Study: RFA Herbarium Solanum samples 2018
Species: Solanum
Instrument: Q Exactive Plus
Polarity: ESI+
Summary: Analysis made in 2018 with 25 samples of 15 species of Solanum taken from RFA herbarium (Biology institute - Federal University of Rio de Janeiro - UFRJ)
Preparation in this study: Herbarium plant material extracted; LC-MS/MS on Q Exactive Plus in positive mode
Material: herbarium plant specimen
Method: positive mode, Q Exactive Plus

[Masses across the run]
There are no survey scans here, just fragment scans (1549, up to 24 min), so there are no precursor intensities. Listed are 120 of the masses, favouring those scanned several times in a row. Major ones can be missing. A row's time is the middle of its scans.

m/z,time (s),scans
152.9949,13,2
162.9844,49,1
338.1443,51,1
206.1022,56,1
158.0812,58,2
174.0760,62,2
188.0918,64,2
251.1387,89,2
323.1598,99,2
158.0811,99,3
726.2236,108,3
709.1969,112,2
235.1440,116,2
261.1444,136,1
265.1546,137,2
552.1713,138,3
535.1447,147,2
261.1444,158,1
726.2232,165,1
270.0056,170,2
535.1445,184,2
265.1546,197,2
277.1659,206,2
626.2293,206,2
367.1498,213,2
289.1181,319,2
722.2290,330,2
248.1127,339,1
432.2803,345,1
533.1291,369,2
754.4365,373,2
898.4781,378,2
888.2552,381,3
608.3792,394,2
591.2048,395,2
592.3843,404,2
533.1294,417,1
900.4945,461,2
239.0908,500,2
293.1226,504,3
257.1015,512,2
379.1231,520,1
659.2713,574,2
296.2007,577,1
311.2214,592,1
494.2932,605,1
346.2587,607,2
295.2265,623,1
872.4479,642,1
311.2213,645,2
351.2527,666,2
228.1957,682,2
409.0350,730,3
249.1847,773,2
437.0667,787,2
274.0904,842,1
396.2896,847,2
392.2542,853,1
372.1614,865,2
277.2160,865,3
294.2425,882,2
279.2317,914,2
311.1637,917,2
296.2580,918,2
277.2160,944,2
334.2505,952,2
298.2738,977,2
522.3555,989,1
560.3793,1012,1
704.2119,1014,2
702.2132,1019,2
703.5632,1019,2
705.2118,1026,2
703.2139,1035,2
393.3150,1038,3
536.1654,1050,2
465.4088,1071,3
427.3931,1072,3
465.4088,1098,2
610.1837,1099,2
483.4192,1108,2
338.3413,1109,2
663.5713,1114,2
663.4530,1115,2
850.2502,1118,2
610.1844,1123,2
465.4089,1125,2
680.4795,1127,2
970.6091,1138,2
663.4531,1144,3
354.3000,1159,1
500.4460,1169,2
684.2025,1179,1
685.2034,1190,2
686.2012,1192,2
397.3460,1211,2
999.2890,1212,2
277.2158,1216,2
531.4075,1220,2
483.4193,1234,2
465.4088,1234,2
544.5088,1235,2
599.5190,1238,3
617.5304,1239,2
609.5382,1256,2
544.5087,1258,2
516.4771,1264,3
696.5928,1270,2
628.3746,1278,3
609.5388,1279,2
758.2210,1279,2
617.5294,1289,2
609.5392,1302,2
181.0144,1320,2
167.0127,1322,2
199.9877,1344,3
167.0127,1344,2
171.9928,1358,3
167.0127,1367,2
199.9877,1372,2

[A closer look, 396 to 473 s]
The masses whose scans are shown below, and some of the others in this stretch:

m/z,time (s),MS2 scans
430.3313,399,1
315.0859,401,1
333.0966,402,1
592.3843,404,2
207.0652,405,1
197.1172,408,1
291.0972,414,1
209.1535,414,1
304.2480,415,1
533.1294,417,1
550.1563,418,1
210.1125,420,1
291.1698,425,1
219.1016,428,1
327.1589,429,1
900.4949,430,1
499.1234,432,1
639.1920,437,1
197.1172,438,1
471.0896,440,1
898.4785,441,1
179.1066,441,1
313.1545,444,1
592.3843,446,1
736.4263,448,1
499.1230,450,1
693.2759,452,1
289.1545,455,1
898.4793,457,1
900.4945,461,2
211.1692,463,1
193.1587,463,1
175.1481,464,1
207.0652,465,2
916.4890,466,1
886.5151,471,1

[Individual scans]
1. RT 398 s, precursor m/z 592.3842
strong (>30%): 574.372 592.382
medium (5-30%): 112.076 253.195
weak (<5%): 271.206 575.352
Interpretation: C33H54NO8+; most likely C33H53NO8 as [M+H]+. No structure assigned.
Fragment ions:
m/z 112.076 C6H10NO+
m/z 253.195 C19H25+
m/z 574.372 C33H52NO7+
m/z 592.382 C33H54NO8+ precursor
Possible structures for C33H53NO8 [M+H]+ (probability):
CC1CNC2(OC3CC4C5CC=C6CC(OC7OC(CO)C(O)C(O)C7O)CCC6(C)C5CCC4(C)C3C2C)C(O)C1 (in silico) (0.11)
something else (0.89)

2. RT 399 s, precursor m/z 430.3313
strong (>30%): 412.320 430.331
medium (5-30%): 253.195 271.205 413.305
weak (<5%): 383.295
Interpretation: Ion formula C27H44NO3+; adduct and structure open. Class: Steroids and steroid derivatives.
Fragment ions:
m/z 253.195 C19H25+
m/z 271.205 C19H27O+
m/z 383.295 C26H39O2+
m/z 412.320 C27H42NO2+
m/z 413.305 C27H41O3+
m/z 430.331 C27H44NO3+ precursor

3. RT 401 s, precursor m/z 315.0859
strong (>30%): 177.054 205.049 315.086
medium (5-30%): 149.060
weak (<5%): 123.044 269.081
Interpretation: Ion formula C17H15O6+; adduct and structure open.
Fragment ions:
m/z 149.060 C9H9O2+
m/z 177.054 C10H9O3+
m/z 205.049 C11H9O4+
m/z 269.081 C16H13O4+
m/z 315.086 C17H15O6+ precursor

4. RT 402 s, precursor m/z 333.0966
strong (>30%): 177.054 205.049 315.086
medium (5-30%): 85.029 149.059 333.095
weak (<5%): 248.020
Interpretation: C17H17O7+; most likely C17H16O7 as [M+H]+. No structure assigned.
Fragment ions:
m/z 85.029 C4H5O2+
m/z 149.059 C9H9O2+
m/z 177.054 C10H9O3+
m/z 205.049 C11H9O4+
m/z 315.086 C17H15O6+
m/z 333.095 C17H17O7+ precursor

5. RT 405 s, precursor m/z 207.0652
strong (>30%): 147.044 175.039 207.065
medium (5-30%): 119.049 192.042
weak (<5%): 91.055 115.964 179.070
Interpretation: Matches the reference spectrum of Sinapic acid. Formula C11H12O5, ion [M+H-H2O]+, structure c1c(C=CC(=O)O)cc(OC)c(O)c1OC. (Cinnamic acids and derivatives).
Fragment ions:
m/z 91.055 C7H7+ benzyl/tropylium
m/z 119.049 C8H7O+
m/z 147.044 C9H7O2+ coumaroyl acylium
m/z 175.039 C10H7O3+
m/z 179.070 C10H11O3+
m/z 192.042 C10H8O4+•
m/z 207.065 C11H11O4+ precursor

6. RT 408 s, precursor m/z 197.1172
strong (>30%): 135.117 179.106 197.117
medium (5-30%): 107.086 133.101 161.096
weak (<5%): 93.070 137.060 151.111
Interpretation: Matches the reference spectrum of Loliolide. Formula C11H16O3, ion [M+H]+, structure CC1(C)CC(O)CC2(C)OC(=O)C=C12. Isomers are not excluded.
Fragment ions:
m/z 93.070 C7H9+
m/z 107.086 C8H11+
m/z 133.101 C10H13+
m/z 135.117 C10H15+
m/z 137.060 C8H9O2+
m/z 151.111 C10H15O+
m/z 161.096 C11H13O+
m/z 179.106 C11H15O2+
m/z 197.117 C11H17O3+ precursor

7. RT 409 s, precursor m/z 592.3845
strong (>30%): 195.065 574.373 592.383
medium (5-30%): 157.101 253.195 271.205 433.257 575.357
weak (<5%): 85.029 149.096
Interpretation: C33H54NO8+; most likely C33H53NO8 as [M+H]+. No structure assigned.
Fragment ions:
m/z 85.029 C4H5O2+
m/z 157.101 C12H13+
m/z 195.065 C10H11O4+
m/z 253.195 C19H25+
m/z 271.205 C19H27O+
m/z 433.257 C25H37O6+
m/z 574.373 C33H52NO7+
m/z 575.357 C33H51O8+
m/z 592.383 C33H54NO8+ precursor
Possible structures for C33H53NO8 [M+H]+ (probability):
CC1CNC2(OC3CC4C5CC=C6CC(OC7OC(CO)C(O)C(O)C7O)CCC6(C)C5CCC4(C)C3C2C)C(O)C1 (in silico) (0.11)
something else (0.89)

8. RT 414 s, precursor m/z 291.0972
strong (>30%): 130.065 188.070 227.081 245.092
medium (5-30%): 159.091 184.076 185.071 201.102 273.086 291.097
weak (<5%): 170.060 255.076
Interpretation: [M+H]+ of C14H14N2O5. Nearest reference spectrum Malonyltryptophan, O=C(O)CC(=O)NC(Cc1c[nH]c2ccccc12)C(=O)O; the fit is partial, so an isomer is as likely.
Fragment ions:
m/z 130.065 C9H8N+
m/z 159.091 C10H11N2+
m/z 188.070 C11H10NO2+
m/z 201.102 C12H13N2O+
m/z 227.081 C13H11N2O2+
m/z 245.092 C13H13N2O3+
m/z 255.076 C14H11N2O3+
m/z 273.086 C14H13N2O4+
m/z 291.097 C14H15N2O5+ precursor

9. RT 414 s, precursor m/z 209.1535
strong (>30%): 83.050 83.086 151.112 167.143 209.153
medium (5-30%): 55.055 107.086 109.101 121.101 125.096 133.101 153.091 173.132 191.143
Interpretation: Ion formula C13H21O2+; adduct and structure open.
Fragment ions:
m/z 55.055 C4H7+
m/z 83.050 C5H7O+
m/z 83.086 C6H11+
m/z 107.086 C8H11+
m/z 109.101 C8H13+
m/z 121.101 C9H13+
m/z 125.096 C8H13O+
m/z 133.101 C10H13+
m/z 151.112 C10H15O+
m/z 153.091 C9H13O2+
m/z 167.143 C11H19O+
m/z 173.132 C13H17+
m/z 191.143 C13H19O+
m/z 209.153 C13H21O2+ precursor

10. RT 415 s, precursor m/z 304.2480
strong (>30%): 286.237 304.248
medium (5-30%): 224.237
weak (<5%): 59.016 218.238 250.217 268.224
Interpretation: C16H34NO4+; most likely C16H33NO4 as [M+H]+. No structure assigned.
Fragment ions:
m/z 224.237 C15H30N+
m/z 250.217 C16H28NO+
m/z 286.237 C16H32NO3+
m/z 304.248 C16H34NO4+ precursor
Possible structures for C16H33NO4 [M+H]+ (probability):
CCCCCCCCCCC(O)C1NC(CO)C(O)C1O (0.05)
CCCCCCCCCCCC(O)CC(O)C(N)C(=O)O (in silico) (0.05)
something else (0.90)

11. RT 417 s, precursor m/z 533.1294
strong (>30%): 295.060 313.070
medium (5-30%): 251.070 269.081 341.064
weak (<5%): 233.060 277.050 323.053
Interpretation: C25H25O13+; most likely C25H24O13 as [M+H]+. No structure assigned.
Fragment ions:
m/z 251.070 C16H11O3+
m/z 269.081 C16H13O4+
m/z 295.060 C17H11O5+
m/z 313.070 C17H13O6+

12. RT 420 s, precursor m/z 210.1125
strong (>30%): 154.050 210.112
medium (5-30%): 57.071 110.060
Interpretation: C11H16NO3+; most likely C11H15NO3 as [M+H]+. No structure assigned. Class: Benzene and substituted derivatives.
Fragment ions:
m/z 57.071 C4H9+
m/z 110.060 C6H8NO+
m/z 154.050 C7H8NO3+
m/z 210.112 C11H16NO3+ precursor

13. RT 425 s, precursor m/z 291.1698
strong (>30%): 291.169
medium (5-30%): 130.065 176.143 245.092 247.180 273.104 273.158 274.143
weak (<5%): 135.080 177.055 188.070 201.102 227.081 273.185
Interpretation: C16H23N2O3+; most likely C16H22N2O3 as [M+H]+. No structure assigned.
Fragment ions:
m/z 130.065 C9H8N+
m/z 135.080 C9H11O+
m/z 176.143 C12H18N+
m/z 177.055 C10H9O3+
m/z 188.070 C11H10NO2+
m/z 201.102 C12H13N2O+
m/z 247.180 C15H23N2O+
m/z 274.143 C16H20NO3+
m/z 291.169 C16H23N2O3+ precursor

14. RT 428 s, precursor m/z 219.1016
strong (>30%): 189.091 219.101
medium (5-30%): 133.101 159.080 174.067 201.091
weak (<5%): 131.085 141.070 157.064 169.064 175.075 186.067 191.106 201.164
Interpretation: Ion formula C13H15O3+; adduct and structure open.
Fragment ions:
m/z 131.085 C10H11+
m/z 133.101 C10H13+
m/z 157.064 C11H9O+
m/z 159.080 C11H11O+
m/z 169.064 C12H9O+
m/z 174.067 C11H10O2+•
m/z 175.075 C11H11O2+
m/z 189.091 C12H13O2+
m/z 191.106 C12H15O2+
m/z 201.091 C13H13O2+
m/z 219.101 C13H15O3+ precursor

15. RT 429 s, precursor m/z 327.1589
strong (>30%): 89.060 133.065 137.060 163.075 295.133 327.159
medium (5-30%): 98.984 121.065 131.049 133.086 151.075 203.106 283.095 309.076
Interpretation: Ion formula C20H23O4+; adduct and structure open.
Fragment ions:
m/z 121.065 C8H9O+
m/z 131.049 C9H7O+
m/z 133.065 C9H9O+
m/z 137.060 C8H9O2+
m/z 151.075 C9H11O2+
m/z 163.075 C10H11O2+
m/z 203.106 C13H15O2+
m/z 295.133 C19H19O3+
m/z 327.159 C20H23O4+ precursor

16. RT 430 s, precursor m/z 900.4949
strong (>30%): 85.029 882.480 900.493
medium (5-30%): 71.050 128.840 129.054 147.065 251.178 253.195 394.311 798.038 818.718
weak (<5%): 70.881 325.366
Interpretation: Ion formula C45H74NO17+; adduct and structure open.
Fragment ions:
m/z 71.050 C4H7O+
m/z 85.029 C4H5O2+
m/z 129.054 C6H9O3+
m/z 147.065 C6H11O4+
m/z 253.195 C19H25+
m/z 394.311 C27H40NO+
m/z 900.493 C45H74NO17+ precursor
Possible structures for C45H70O17 [M+NH4]+ (probability):
C=C1C2C(CC3C4CC=C5CC(OC6OC(CO)C(OC7OC(CO)C(O)C(O)C7O)C(O)C6OC6OC(C)C(O)C(O)C6O)CCC5(C)C4CCC32C)OC12CCC(C)CO2 (0.10)
C=C1CCC2(OC1)OC1CC3C4CC=C5CC(OC6OC(CO)C(OC7OC(CO)C(O)C(O)C7O)C(O)C6OC6OC(C)C(O)C(O)C6O)CCC5(C)C4CCC3(C)C1C2C (0.07)
C=CC1C2C(CC3C4CC=C5CC(OC6OC(CO)C(OC7OC(O)C(O)C(O)C7O)C(O)C6OC6OC(C)C(O)C(O)C6O)CCC5(C)C4CCC32C)OC12CCC(C)CO2 (0.04)
CC1CCC2(OC1)OC1CC3C4CC=C5CC(OC6OC(CO)C(OC7OC(C)C(O)C(O)C7O)C(O)C6OC6OC(C)C(O)C(O)C6O)CCC5(C)C4CC(=O)C3(C)C1C2C (0.04)
C=CC1C2C(CC3C4CC=C5CC(OC6OC(CO)C(OC7OC(C)C(O)C(O)C7O)C(O)C6OC6OC(O)C(O)C(O)C6O)CCC5(C)C4CCC32C)OC12CCC(C)CO2 (0.04)
something else (0.71)

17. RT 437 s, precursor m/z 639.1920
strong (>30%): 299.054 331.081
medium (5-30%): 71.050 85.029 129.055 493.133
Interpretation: [M+H]+ of C29H34O16; probably Ombuoside, COc1cc(O)c2c(=O)c(OC3OC(COC4OC(C)C(O)C(O)C4O)C(O)C(O)C3O)c(-c3ccc(OC)c(O)c3)oc2c1 or a near isomer. Class: Flavonoids.
Fragment ions:
m/z 71.050 C4H7O+
m/z 85.029 C4H5O2+
m/z 129.055 C6H9O3+
m/z 299.054 C16H11O6+
m/z 331.081 C17H15O7+
m/z 493.133 C23H25O12+

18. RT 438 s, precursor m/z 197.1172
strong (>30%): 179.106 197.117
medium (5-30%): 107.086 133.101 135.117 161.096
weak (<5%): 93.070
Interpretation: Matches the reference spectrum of Loliolide. Formula C11H16O3, ion [M+H]+, structure CC1(C)CC(O)CC2(C)OC(=O)C=C12. Stereochemistry is not determined. Compound class: Benzofurans.
Fragment ions:
m/z 93.070 C7H9+
m/z 107.086 C8H11+
m/z 133.101 C10H13+
m/z 135.117 C10H15+
m/z 161.096 C11H13O+
m/z 179.106 C11H15O2+
m/z 197.117 C11H17O3+ precursor

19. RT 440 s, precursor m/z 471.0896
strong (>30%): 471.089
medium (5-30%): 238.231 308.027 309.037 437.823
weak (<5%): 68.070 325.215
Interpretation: C21H20NaO11+; most likely C21H20O11 as [M+Na]+. No structure assigned.

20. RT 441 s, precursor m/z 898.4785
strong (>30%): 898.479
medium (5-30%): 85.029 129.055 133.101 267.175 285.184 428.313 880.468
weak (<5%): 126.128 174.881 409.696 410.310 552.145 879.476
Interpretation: C45H72NO17+; most likely C45H71NO17 as [M+H]+. No structure assigned.
Fragment ions:
m/z 85.029 C4H5O2+
m/z 126.128 C8H16N+
m/z 129.055 C6H9O3+
m/z 133.101 C10H13+
m/z 267.175 C19H23O+
m/z 285.184 C19H25O2+
m/z 880.468 C45H70NO16+
m/z 898.479 C45H72NO17+ precursor
Possible structures for C45H71NO17 [M+H]+ (probability):
CC1CCC2(NC1)OC1CC3C4C(=O)C=C5CC(OC6OC(CO)C(O)C(OC7OC(CO)C(O)C(O)C7O)C6OC6OC(C)C(O)C(O)C6O)CCC5(C)C4CCC3(C)C1C2C (in silico) (0.15)
something else (0.85)

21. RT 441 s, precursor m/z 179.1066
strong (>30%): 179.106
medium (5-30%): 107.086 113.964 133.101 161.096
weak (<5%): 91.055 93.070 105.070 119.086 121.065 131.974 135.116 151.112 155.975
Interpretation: Comes out with scan 18, and together they fit one molecule, C11H16O3, as [M+H]+ there and [M+H-H2O]+ here. So this ion is probably C11H15O2+.
Fragment ions:
m/z 91.055 C7H7+
m/z 93.070 C7H9+
m/z 105.070 C8H9+
m/z 107.086 C8H11+
m/z 119.086 C9H11+
m/z 121.065 C8H9O+
m/z 133.101 C10H13+
m/z 135.116 C10H15+
m/z 151.112 C10H15O+
m/z 161.096 C11H13O+
m/z 179.106 C11H15O2+ precursor

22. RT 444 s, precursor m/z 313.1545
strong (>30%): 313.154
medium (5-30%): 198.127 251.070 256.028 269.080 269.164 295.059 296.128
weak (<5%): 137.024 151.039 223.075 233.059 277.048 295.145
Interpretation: Ion formula C18H21N2O3+; adduct and structure open.
Fragment ions:
m/z 137.024 C7H5O3+
m/z 151.039 C8H7O3+
m/z 198.127 C14H16N+
m/z 223.075 C15H11O2+
m/z 269.164 C17H21N2O+
m/z 295.145 C18H19N2O2+
m/z 296.128 C18H18NO3+
m/z 313.154 C18H21N2O3+ precursor

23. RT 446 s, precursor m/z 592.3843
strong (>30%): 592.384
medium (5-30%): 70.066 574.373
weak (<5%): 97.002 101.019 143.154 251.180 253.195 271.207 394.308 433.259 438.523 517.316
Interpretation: C33H54NO8+; most likely C33H53NO8 as [M+H]+. No structure assigned.
Fragment ions:
m/z 70.066 C4H8N+
m/z 251.180 C19H23+
m/z 253.195 C19H25+
m/z 433.259 C25H37O6+
m/z 517.316 C30H45O7+
m/z 574.373 C33H52NO7+
m/z 592.384 C33H54NO8+ precursor
Possible structures for C33H53NO8 [M+H]+ (probability):
CC1CNC2(OC3CC4C5CC=C6CC(OC7OC(CO)C(O)C(O)C7O)CCC6(C)C5CCC4(C)C3C2C)C(O)C1 (in silico) (0.11)
something else (0.89)

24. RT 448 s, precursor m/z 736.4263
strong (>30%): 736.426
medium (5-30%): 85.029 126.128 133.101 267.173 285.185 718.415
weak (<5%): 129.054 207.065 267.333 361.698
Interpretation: Tentative composition C39H62NO12+.
Fragment ions:
m/z 85.029 C4H5O2+
m/z 126.128 C8H16N+
m/z 129.054 C6H9O3+
m/z 133.101 C10H13+
m/z 207.065 C11H11O4+
m/z 267.173 C19H23O+
m/z 285.185 C19H25O2+
m/z 718.415 C39H60NO11+
m/z 736.426 C39H62NO12+ precursor

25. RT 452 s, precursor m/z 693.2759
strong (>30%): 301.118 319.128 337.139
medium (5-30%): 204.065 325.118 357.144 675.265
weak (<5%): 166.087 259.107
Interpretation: C35H41N4O11+; most likely C35H40N4O11 as [M+H]+. No structure assigned. Class: Tetrapyrroles and derivatives.
Fragment ions:
m/z 204.065 C11H10NO3+
m/z 259.107 C14H15N2O3+
m/z 301.118 C16H17N2O4+
m/z 319.128 C16H19N2O5+
m/z 325.118 C18H17N2O4+
m/z 337.139 C16H21N2O6+
m/z 357.144 C19H21N2O5+
m/z 675.265 C35H39N4O10+
Possible structures for C35H40N4O11 [M+H]+ (probability):
COC(=O)C1C(=O)c2c([nH]c(Cc3[nH]c(C=O)c(C)c3CCO)c2C)C1c1[nH]c(C=C2NC(=O)C(C(O)CO)=C2CO)c(C)c1CCC(=O)O (in silico) (0.11)
something else (0.89)

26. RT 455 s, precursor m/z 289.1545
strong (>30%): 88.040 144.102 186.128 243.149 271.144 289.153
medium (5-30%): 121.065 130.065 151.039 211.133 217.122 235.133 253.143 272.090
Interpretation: C16H21N2O3+; most likely C16H20N2O3 as [M+H]+. No structure assigned.
Fragment ions:
m/z 88.040 C3H6NO2+
m/z 121.065 C8H9O+
m/z 130.065 C9H8N+
m/z 144.102 C7H14NO2+
m/z 151.039 C8H7O3+
m/z 186.128 C13H16N+
m/z 211.133 C12H19O3+
m/z 217.122 C14H17O2+
m/z 235.133 C14H19O3+
m/z 243.149 C15H19N2O+
m/z 271.144 C16H19N2O2+
m/z 289.153 C16H21N2O3+ precursor
Possible structures for C16H20N2O3 [M+H]+ (probability):
CC(C)CC(NCC(=O)c1c[nH]c2ccccc12)C(=O)O (in silico) (0.17)
something else (0.83)

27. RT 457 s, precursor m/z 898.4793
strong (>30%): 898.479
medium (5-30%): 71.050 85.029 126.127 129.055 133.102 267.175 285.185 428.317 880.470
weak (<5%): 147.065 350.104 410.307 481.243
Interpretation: C45H72NO17+; most likely C45H71NO17 as [M+H]+. No structure assigned. Class: Steroids and steroid derivatives.
Fragment ions:
m/z 71.050 C4H7O+
m/z 85.029 C4H5O2+
m/z 126.127 C8H16N+
m/z 129.055 C6H9O3+
m/z 133.102 C10H13+
m/z 147.065 C6H11O4+
m/z 285.185 C19H25O2+
m/z 428.317 C27H42NO3+
m/z 481.243 C25H37O9+
m/z 880.470 C45H70NO16+
m/z 898.479 C45H72NO17+ precursor
Possible structures for C45H71NO17 [M+H]+ (probability):
CC1CCC2(NC1)OC1CC3C4C(=O)C=C5CC(OC6OC(CO)C(O)C(OC7OC(CO)C(O)C(O)C7O)C6OC6OC(C)C(O)C(O)C6O)CCC5(C)C4CCC3(C)C1C2C (in silico) (0.15)
something else (0.85)

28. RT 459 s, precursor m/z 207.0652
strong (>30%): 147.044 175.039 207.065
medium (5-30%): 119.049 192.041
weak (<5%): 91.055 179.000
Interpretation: [M+H-H2O]+ of Sinapic acid (C11H12O5); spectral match. COc1cc(C=CC(=O)O)cc(OC)c1O.
Fragment ions:
m/z 91.055 C7H7+ benzyl/tropylium
m/z 119.049 C8H7O+
m/z 147.044 C9H7O2+ coumaroyl acylium
m/z 175.039 C10H7O3+
m/z 207.065 C11H11O4+ precursor

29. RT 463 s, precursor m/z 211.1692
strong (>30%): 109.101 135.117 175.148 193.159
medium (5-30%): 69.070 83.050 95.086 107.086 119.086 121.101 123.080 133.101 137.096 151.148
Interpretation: Ion formula C13H23O2+; adduct and structure open.
Fragment ions:
m/z 69.070 C5H9+
m/z 83.050 C5H7O+
m/z 95.086 C7H11+
m/z 107.086 C8H11+
m/z 109.101 C8H13+
m/z 121.101 C9H13+
m/z 123.080 C8H11O+
m/z 133.101 C10H13+
m/z 135.117 C10H15+
m/z 137.096 C9H13O+
m/z 151.148 C11H19+
m/z 175.148 C13H19+
m/z 193.159 C13H21O+

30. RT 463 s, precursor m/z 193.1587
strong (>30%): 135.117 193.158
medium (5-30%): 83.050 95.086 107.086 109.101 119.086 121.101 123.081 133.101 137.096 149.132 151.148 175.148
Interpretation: Ion formula C13H21O+; adduct and structure open.
Fragment ions:
m/z 83.050 C5H7O+
m/z 95.086 C7H11+
m/z 107.086 C8H11+
m/z 109.101 C8H13+
m/z 119.086 C9H11+
m/z 121.101 C9H13+
m/z 123.081 C8H11O+
m/z 133.101 C10H13+
m/z 135.117 C10H15+
m/z 137.096 C9H13O+
m/z 149.132 C11H17+
m/z 151.148 C11H19+
m/z 175.148 C13H19+
m/z 193.158 C13H21O+ precursor

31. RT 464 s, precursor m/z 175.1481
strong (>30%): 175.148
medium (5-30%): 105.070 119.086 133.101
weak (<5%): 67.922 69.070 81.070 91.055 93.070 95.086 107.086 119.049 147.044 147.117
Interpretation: Ion formula C13H19+; adduct and structure open.
Fragment ions:
m/z 69.070 C5H9+
m/z 81.070 C6H9+
m/z 91.055 C7H7+
m/z 95.086 C7H11+
m/z 105.070 C8H9+
m/z 107.086 C8H11+
m/z 119.086 C9H11+
m/z 133.101 C10H13+
m/z 147.117 C11H15+
m/z 175.148 C13H19+ precursor

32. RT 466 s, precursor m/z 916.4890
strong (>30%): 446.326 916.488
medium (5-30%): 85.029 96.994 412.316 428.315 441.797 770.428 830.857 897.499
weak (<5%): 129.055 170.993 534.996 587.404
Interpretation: Tentative composition C45H74NO18+.
Fragment ions:
m/z 85.029 C4H5O2+
m/z 129.055 C6H9O3+
m/z 428.315 C27H42NO3+
m/z 446.326 C27H44NO4+
m/z 770.428 C36H66O17+•
m/z 916.488 C45H74NO18+ precursor

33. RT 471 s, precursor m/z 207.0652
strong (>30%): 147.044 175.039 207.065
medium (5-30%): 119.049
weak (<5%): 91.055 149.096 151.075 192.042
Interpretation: Ion formula C11H11O4+; adduct and structure open. Class: Cinnamic acids and derivatives.
Fragment ions:
m/z 119.049 C8H7O+
m/z 147.044 C9H7O2+
m/z 175.039 C10H7O3+
m/z 207.065 C11H11O4+ precursor

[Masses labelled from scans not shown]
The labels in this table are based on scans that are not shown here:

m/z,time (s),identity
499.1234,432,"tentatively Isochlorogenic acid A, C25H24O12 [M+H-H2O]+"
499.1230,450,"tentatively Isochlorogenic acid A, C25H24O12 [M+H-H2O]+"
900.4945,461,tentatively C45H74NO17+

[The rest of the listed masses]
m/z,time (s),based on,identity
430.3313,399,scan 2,C27H44NO3+
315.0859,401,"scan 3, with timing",probably [M+H-H2O]+ of the molecule that gives 333.0966 (C17H16O7)
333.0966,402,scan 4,probably C17H16O7 [M+H]+
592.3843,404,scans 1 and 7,probably C33H53NO8 [M+H]+
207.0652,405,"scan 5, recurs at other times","putatively Sinapic acid, C11H12O5 [M+H-H2O]+ (perhaps background, or a peak's tail)"
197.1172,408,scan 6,"putatively Loliolide, C11H16O3 [M+H]+"
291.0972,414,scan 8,"tentatively Malonyltryptophan or an isomer, C14H14N2O5 [M+H]+"
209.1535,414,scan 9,C13H21O2+
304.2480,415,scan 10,probably C16H33NO4 [M+H]+
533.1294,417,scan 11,probably C25H24O13 [M+H]+
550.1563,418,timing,probably [M+NH4]+ of the molecule that gives 533.1294 (C25H24O13)
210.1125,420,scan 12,probably C11H15NO3 [M+H]+
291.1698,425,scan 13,probably C16H22N2O3 [M+H]+
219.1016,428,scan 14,C13H15O3+
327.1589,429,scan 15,C20H23O4+
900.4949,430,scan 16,C45H74NO17+
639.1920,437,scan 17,"likely Ombuoside or an isomer, C29H34O16 [M+H]+"
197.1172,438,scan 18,"putatively Loliolide, C11H16O3 [M+H]+"
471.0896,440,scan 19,probably C21H20O11 [M+Na]+
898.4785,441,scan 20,probably C45H71NO17 [M+H]+
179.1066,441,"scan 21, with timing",probably [M+H-H2O]+ of the molecule that gives 197.1172 (putatively Loliolide)
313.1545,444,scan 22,C18H21N2O3+
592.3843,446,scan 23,probably C33H53NO8 [M+H]+
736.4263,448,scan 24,tentatively C39H62NO12+
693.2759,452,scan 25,probably C35H40N4O11 [M+H]+
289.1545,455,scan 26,probably C16H20N2O3 [M+H]+
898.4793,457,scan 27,probably C45H71NO17 [M+H]+
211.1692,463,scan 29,C13H23O2+
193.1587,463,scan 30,C13H21O+
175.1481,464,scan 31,C13H19+
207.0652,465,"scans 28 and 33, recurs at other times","putatively Sinapic acid, C11H12O5 [M+H-H2O]+ (perhaps background, or a peak's tail)"
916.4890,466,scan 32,tentatively C45H74NO18+
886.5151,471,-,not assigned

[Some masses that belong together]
- At 402 s, 2 masses probably come from one molecule, C17H16O7: 333.0966 [M+H]+ and 315.0859 [M+H-H2O]+.
- At 417 s, 2 masses probably come from one molecule, C25H24O13: 533.1294 [M+H]+ and 550.1563 [M+NH4]+.
- At 438 s, 2 masses probably come from one molecule, putatively Loliolide (C11H16O3): 197.1172 [M+H]+ and 179.1066 [M+H-H2O]+.